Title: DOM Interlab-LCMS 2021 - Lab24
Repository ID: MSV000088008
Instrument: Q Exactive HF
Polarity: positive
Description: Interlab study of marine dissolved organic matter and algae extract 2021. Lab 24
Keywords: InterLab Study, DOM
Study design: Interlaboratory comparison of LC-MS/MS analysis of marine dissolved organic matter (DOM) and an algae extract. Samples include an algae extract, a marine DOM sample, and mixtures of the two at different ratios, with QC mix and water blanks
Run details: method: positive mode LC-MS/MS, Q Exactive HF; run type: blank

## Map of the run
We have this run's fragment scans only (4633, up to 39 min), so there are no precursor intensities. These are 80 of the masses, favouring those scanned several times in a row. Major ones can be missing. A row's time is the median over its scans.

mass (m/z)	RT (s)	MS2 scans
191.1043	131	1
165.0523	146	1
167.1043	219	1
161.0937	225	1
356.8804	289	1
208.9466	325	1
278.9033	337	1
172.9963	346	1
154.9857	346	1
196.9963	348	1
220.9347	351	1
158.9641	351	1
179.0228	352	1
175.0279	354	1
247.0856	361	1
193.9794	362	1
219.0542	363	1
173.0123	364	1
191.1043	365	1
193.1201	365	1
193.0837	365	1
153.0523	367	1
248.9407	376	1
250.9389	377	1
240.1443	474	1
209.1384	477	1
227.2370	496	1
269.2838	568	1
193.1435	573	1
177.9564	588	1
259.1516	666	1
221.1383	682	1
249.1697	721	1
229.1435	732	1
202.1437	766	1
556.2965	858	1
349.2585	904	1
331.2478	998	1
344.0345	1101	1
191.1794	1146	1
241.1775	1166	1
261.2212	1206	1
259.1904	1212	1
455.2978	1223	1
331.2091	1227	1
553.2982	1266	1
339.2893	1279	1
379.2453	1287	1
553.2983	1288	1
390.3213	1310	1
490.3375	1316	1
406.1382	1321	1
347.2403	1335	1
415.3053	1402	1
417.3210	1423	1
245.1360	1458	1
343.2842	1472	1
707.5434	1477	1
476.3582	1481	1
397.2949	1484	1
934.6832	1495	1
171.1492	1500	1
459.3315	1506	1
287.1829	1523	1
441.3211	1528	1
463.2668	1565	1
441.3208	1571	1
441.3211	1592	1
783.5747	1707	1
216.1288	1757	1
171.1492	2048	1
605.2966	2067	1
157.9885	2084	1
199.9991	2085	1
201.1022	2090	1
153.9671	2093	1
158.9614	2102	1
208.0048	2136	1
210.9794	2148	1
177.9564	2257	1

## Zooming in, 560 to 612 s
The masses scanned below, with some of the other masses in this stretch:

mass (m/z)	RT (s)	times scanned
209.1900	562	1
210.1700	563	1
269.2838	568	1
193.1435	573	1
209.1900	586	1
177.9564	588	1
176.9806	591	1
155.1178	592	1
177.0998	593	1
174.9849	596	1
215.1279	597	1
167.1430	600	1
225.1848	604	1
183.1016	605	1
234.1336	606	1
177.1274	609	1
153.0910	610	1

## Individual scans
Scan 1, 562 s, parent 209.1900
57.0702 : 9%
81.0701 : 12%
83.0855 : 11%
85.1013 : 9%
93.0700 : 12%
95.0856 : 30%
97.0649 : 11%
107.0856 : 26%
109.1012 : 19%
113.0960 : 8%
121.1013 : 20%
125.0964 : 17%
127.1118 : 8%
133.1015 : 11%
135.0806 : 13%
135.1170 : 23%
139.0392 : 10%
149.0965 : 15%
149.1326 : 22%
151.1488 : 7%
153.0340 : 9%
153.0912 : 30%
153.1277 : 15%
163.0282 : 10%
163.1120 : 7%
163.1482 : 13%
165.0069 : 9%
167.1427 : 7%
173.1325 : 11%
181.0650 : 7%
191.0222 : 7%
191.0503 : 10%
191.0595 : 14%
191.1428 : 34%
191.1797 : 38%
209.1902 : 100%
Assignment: Ion formula C14H25O+; adduct and structure open.
Annotated peaks: 57.0702 C4H9+ | 81.0701 C6H9+ | 83.0855 C6H11+ | 85.1013 C6H13+ | 93.0700 C7H9+ | 95.0856 C7H11+ | 97.0649 C6H9O+ | 107.0856 C8H11+ | 109.1012 C8H13+ | 113.0960 C7H13O+ loss of C7H12 | 121.1013 C9H13+ loss of C5H12O | 125.0964 C8H13O+ loss of C6H12 | 127.1118 C8H15O+ loss of C6H10 | 135.1170 C10H15+ loss of C4H10O | 149.1326 C11H17+ loss of C3H8O | 151.1488 C11H19+ loss of C3H6O | 153.1277 C10H17O+ loss of C4H8 | 163.1482 C12H19+ loss of C2H6O | 167.1427 C11H19O+ loss of C3H6 | 191.1797 C14H23+ loss of H2O | 209.1902 C14H25O+ (precursor)

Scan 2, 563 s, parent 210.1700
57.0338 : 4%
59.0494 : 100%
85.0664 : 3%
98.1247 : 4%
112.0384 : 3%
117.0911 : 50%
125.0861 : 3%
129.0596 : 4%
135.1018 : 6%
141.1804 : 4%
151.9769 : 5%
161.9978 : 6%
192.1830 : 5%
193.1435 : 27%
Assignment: Ion C9H24NO4+, likely [M+NH4]+ of C9H20O4; structure open.
Annotated peaks: 57.0338 C3H5O+ | 59.0494 C3H7O+ | 117.0911 C6H13O2+ | 135.1018 C6H15O3+ loss of C3H9NO | 193.1435 C9H21O4+ loss of NH3
Possible structures for C9H20O4 [M+NH4]+ (probability): 1-[2-(2-hydroxypropoxy)propoxy]propan-2-ol, CC(O)COCC(C)OCC(C)O 0.14 | 3-[3-(3-hydroxypropoxy)propoxy]propan-1-ol, OCCCOCCCOCCCO 0.12 | 2-[2-(2-hydroxypropoxy)propoxy]propan-1-ol, CC(O)COC(C)COC(C)CO 0.07 | not listed 0.67

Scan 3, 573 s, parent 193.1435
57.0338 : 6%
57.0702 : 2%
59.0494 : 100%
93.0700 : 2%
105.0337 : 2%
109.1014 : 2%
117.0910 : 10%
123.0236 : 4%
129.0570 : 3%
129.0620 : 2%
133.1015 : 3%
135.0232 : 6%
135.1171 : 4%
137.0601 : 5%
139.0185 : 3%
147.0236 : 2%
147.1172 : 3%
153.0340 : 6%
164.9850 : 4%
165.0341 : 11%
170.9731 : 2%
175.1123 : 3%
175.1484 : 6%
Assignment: Ion C9H21O4+, likely [M+H]+ of C9H20O4; structure open.
Annotated peaks: 57.0338 C3H5O+ | 59.0494 C3H7O+ | 117.0910 C6H13O2+ loss of C3H8O2

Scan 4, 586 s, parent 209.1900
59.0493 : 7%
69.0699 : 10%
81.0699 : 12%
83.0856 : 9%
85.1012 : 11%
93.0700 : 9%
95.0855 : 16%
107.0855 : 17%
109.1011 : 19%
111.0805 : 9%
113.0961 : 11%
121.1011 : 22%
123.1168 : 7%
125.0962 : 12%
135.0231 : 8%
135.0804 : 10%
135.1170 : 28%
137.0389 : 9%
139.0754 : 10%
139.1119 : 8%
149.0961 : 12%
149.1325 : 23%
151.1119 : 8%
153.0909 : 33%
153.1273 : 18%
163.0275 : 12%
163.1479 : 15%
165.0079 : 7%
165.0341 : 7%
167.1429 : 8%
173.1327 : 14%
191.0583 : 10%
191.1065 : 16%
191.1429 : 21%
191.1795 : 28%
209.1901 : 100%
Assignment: Ion formula C14H25O+; adduct and structure open.
Annotated peaks: 59.0493 C3H7O+ | 69.0699 C5H9+ | 81.0699 C6H9+ | 83.0856 C6H11+ | 85.1012 C6H13+ | 93.0700 C7H9+ | 95.0855 C7H11+ | 107.0855 C8H11+ | 109.1011 C8H13+ | 111.0805 C7H11O+ loss of C7H14 | 113.0961 C7H13O+ loss of C7H12 | 121.1011 C9H13+ loss of C5H12O | 123.1168 C9H15+ loss of C5H10O | 125.0962 C8H13O+ loss of C6H12 | 135.1170 C10H15+ loss of C4H10O | 139.1119 C9H15O+ loss of C5H10 | 149.1325 C11H17+ loss of C3H8O | 151.1119 C10H15O+ loss of C4H10 | 153.1273 C10H17O+ loss of C4H8 | 163.1479 C12H19+ loss of C2H6O | 167.1429 C11H19O+ loss of C3H6 | 191.1795 C14H23+ loss of H2O | 209.1901 C14H25O+ (precursor)

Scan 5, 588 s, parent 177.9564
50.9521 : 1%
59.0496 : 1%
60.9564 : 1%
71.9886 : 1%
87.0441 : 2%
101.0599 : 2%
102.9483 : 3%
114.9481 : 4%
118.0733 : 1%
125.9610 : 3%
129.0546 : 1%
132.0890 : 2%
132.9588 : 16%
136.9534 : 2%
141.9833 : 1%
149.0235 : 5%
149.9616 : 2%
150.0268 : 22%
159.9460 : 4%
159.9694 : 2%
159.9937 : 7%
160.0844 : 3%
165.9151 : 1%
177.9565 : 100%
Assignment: Probably not a sample metabolite as such: iron adduct ion, FeC3H6O5+.

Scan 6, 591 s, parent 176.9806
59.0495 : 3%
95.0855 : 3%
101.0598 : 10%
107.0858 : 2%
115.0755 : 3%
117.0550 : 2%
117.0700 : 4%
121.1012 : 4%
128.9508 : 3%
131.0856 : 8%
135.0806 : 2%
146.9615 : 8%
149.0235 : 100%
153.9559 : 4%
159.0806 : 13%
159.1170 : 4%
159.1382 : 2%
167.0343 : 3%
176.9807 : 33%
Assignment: Not annotated.

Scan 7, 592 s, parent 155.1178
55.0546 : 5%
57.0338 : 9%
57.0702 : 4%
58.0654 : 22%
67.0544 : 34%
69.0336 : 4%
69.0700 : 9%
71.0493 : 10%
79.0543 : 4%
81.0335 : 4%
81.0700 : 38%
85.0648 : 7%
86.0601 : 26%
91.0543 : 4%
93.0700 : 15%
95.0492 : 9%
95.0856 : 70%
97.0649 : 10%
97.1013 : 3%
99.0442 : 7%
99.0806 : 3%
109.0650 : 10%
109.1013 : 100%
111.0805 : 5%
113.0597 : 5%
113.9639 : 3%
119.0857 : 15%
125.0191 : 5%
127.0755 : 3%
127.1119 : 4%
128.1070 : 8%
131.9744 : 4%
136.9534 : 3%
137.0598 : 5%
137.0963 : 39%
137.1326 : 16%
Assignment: Ion C8H15N2O+, likely [M+H]+ of C8H14N2O; structure open.
Annotated peaks: 55.0546 C4H7+ | 57.0338 C3H5O+ loss of C5H10N2 | 57.0702 C4H9+ loss of C4H6N2O | 58.0654 C3H8N+ loss of C5H7NO | 67.0544 C5H7+ loss of C3H8N2O | 69.0700 C5H9+ loss of C3H6N2O | 71.0493 C4H7O+ loss of C4H8N2 | 81.0700 C6H9+ loss of C2H6N2O | 85.0648 C5H9O+ loss of C3H6N2 | 86.0601 C4H8NO+ loss of C4H7N | 91.0543 C7H7+ | 93.0700 C7H9+ loss of CH6N2O | 95.0492 C6H7O+ loss of C2H8N2 | 95.0856 C7H11+ loss of CH4N2O | 97.0649 C6H9O+ loss of C2H6N2 | 109.0650 C7H9O+ loss of CH6N2 | 111.0805 C7H11O+ loss of CH4N2 | 128.1070 C7H14NO+ loss of HCN

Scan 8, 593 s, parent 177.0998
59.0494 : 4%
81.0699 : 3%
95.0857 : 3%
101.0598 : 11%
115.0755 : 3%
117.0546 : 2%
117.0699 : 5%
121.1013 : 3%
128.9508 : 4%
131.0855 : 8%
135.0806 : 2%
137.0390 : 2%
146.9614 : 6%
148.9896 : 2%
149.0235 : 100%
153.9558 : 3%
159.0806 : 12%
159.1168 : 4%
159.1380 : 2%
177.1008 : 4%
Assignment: Comes out with scan 7, and together they fit one molecule, C8H14N2O, as [M+H]+ there and [M+Na]+ here. That would make the ion C8H14N2NaO+.

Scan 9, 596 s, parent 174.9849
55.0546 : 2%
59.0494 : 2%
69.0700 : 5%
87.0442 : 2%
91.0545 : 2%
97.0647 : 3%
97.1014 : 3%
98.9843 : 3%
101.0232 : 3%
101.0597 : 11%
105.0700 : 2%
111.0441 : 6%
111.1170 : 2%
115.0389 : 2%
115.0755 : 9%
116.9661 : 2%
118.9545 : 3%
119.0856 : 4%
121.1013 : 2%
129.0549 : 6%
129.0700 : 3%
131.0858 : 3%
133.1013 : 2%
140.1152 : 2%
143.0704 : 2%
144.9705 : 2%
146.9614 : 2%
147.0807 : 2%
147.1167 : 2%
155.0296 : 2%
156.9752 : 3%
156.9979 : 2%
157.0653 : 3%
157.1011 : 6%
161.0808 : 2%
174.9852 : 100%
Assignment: Neutral losses: H2O to 156.9752.

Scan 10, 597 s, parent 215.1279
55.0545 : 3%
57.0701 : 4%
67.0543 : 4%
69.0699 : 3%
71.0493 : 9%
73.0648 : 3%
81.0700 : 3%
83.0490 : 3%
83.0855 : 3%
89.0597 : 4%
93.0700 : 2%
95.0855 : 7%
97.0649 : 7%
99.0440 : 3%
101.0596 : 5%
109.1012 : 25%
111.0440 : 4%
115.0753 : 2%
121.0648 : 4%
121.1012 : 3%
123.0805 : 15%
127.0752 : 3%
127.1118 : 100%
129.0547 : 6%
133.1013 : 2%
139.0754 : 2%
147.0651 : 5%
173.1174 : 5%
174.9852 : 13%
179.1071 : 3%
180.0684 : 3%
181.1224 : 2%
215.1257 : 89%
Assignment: Ranked ion formulas (unconfirmed): C11H19O4+, score 0.79. If C11H19O4+: fragment formulas: 173.1174 C9H17O3+, 147.0651 C6H11O4+, 129.0547 C6H9O3+, 127.1118 C8H15O+, 123.0805 C8H11O+, 121.0648 C8H9O+, 109.1012 C8H13+, 101.0596 C5H9O2+, 97.0649 C6H9O+, 95.0855 C7H11+, 71.0493 C4H7O+, 57.0701 C4H9+.

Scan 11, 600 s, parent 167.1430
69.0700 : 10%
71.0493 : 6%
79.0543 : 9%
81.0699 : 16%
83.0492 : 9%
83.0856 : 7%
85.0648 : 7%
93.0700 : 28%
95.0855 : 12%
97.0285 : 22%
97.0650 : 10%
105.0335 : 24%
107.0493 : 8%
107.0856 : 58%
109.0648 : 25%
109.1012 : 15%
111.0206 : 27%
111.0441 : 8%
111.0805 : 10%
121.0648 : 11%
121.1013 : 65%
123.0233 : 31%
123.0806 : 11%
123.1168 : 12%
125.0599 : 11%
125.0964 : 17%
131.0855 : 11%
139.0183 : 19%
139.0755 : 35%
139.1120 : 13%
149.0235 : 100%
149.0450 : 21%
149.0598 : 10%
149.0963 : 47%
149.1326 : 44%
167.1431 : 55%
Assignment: Ion formula C11H19O+; adduct and structure open.

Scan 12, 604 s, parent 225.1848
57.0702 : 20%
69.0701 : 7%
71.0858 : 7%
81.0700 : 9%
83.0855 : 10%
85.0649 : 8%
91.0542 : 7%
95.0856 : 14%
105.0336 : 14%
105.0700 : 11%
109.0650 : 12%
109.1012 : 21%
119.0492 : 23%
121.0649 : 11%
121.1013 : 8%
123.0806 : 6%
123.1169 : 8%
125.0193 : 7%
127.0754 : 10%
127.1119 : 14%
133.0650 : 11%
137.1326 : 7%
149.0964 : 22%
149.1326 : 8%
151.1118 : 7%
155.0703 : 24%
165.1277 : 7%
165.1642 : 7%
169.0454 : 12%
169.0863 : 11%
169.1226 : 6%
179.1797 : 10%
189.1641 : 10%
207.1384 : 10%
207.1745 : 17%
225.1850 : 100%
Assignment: Ion formula C14H25O2+; adduct and structure open.
Annotated peaks: 57.0702 C4H9+ | 69.0701 C5H9+ | 71.0858 C5H11+ | 81.0700 C6H9+ | 83.0855 C6H11+ | 85.0649 C5H9O+ | 91.0542 C7H7+ | 95.0856 C7H11+ | 105.0700 C8H9+ | 109.0650 C7H9O+ | 109.1012 C8H13+ | 121.0649 C8H9O+ | 121.1013 C9H13+ | 123.0806 C8H11O+ | 123.1169 C9H15+ | 127.0754 C7H11O2+ loss of C7H14 | 127.1119 C8H15O+ loss of C6H10O | 137.1326 C10H17+ loss of C4H8O2 | 149.1326 C11H17+ loss of C3H8O2 | 151.1118 C10H15O+ loss of C4H10O | 165.1277 C11H17O+ loss of C3H8O | 165.1642 C12H21+ loss of C2H4O2 | 169.1226 C10H17O2+ loss of C4H8 | 179.1797 C13H23+ loss of CH2O2 | 189.1641 C14H21+ loss of 2 H2O | 207.1745 C14H23O+ loss of H2O | 225.1850 C14H25O2+ (precursor)

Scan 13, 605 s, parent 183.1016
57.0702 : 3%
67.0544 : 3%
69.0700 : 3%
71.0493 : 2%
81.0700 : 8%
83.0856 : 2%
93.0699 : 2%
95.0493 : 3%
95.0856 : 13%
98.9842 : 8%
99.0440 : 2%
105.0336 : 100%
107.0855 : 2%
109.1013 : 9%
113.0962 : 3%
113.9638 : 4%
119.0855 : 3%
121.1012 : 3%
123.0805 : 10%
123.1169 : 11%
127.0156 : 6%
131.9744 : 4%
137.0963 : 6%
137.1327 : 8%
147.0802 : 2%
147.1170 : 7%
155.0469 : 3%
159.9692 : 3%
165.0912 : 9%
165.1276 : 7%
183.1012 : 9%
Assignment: Ion C10H15O3+, likely [M+H]+ of C10H14O3; structure open.
Annotated peaks: 81.0700 C6H9+ | 95.0856 C7H11+ loss of C3H4O3 | 105.0336 C7H5O+ | 109.1013 C8H13+ loss of C2H2O3 | 123.0805 C8H11O+ loss of C2H4O2 | 137.0963 C9H13O+ loss of CH2O2 | 165.0912 C10H13O2+ loss of H2O | 183.1012 C10H15O3+ (precursor)

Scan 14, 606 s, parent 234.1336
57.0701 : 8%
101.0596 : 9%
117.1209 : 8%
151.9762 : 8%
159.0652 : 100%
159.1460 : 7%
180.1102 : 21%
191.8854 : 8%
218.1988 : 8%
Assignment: Ion C10H20NO5+, likely [M+NH4]+ of C10H16O5; structure open.
Annotated peaks: 57.0701 C4H9+ | 101.0596 C5H9O2+ | 159.0652 C7H11O4+ loss of C3H9NO
Possible structures for C10H16O5 [M+NH4]+ (probability): (2-acetyloxy-3-prop-2-enoxypropyl) acetate, C=CCOCC(COC(C)=O)OC(C)=O 0.16 | not listed 0.84

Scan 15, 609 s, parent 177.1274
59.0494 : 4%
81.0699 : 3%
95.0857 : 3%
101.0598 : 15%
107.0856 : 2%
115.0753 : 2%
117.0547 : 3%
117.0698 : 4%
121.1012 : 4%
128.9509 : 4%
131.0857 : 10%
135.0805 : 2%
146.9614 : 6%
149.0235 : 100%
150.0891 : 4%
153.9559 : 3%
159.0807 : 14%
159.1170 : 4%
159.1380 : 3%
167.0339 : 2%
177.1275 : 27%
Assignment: Tentative composition C12H17O+. May be an in-source fragment. Much of the strong signal is not assigned to this ion.

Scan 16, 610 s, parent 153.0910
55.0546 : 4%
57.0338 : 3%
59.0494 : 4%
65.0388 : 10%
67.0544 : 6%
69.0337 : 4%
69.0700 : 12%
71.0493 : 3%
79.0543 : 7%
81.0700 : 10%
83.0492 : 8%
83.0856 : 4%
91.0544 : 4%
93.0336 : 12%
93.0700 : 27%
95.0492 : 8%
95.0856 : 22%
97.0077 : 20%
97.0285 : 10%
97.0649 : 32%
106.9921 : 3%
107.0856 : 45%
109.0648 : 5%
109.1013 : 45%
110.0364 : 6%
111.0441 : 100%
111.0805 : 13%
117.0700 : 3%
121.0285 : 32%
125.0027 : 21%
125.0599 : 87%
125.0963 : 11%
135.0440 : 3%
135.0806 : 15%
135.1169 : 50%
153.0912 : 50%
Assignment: Ion formula C9H13O2+; adduct and structure open. This scan alone may not settle the call.
Annotated peaks: 55.0546 C4H7+ loss of C5H6O2 | 65.0388 C5H5+ loss of C4H8O2 | 67.0544 C5H7+ loss of C4H6O2 | 69.0337 C4H5O+ loss of C5H8O | 69.0700 C5H9+ loss of C4H4O2 | 79.0543 C6H7+ loss of C3H6O2 | 81.0700 C6H9+ loss of C3H4O2 | 83.0492 C5H7O+ loss of C4H6O | 83.0856 C6H11+ loss of C3H2O2 | 93.0336 C6H5O+ loss of C3H8O | 93.0700 C7H9+ loss of C2H4O2 | 95.0492 C6H7O+ loss of C3H6O | 95.0856 C7H11+ loss of C2H2O2 | 97.0285 C5H5O2+ loss of C4H8 | 97.0649 C6H9O+ loss of C3H4O | 107.0856 C8H11+ loss of CH2O2 | 109.0648 C7H9O+ loss of C2H4O | 109.1013 C8H13+ loss of CO2 | 111.0441 C6H7O2+ loss of C3H6 | 111.0805 C7H11O+ loss of C2H2O | 125.0599 C7H9O2+ loss of C2H4 | 125.0963 C8H13O+ loss of CO | 135.0806 C9H11O+ loss of H2O | 153.0912 C9H13O2+ (precursor)

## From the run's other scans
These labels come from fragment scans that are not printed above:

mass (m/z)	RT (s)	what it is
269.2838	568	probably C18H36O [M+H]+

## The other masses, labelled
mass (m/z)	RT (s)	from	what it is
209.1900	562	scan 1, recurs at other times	C14H25O+ (perhaps background, or a peak's tail)
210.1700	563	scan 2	probably C9H20O4 [M+NH4]+
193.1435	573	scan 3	probably C9H20O4 [M+H]+
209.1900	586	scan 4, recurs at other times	C14H25O+ (perhaps background, or a peak's tail)
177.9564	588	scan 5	probably an iron adduct ion
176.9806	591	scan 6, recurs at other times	unassigned (perhaps background, or a peak's tail)
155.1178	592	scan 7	probably C8H14N2O [M+H]+
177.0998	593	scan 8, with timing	probably [M+Na]+ of the molecule that gives 155.1178 (C8H14N2O)
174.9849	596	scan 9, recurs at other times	unassigned (perhaps background, or a peak's tail)
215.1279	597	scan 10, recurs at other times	unassigned (perhaps background, or a peak's tail)
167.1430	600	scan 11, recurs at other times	probably C11H19O+ (perhaps background, or a peak's tail)
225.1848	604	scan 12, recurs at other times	C14H25O2+ (perhaps background, or a peak's tail)
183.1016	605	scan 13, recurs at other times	probably C10H14O3 [M+H]+ (perhaps background, or a peak's tail)
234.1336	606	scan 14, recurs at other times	probably C10H16O5 [M+NH4]+ (perhaps background, or a peak's tail)
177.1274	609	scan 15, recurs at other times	tentatively C12H17O+ (the spectrum may be mixed) (perhaps background, or a peak's tail)
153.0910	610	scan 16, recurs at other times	probably C9H13O2+ (perhaps background, or a peak's tail)

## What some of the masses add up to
- At 592 s, 2 masses probably come from one molecule, C8H14N2O: 155.1178 [M+H]+ and 177.0998 [M+Na]+.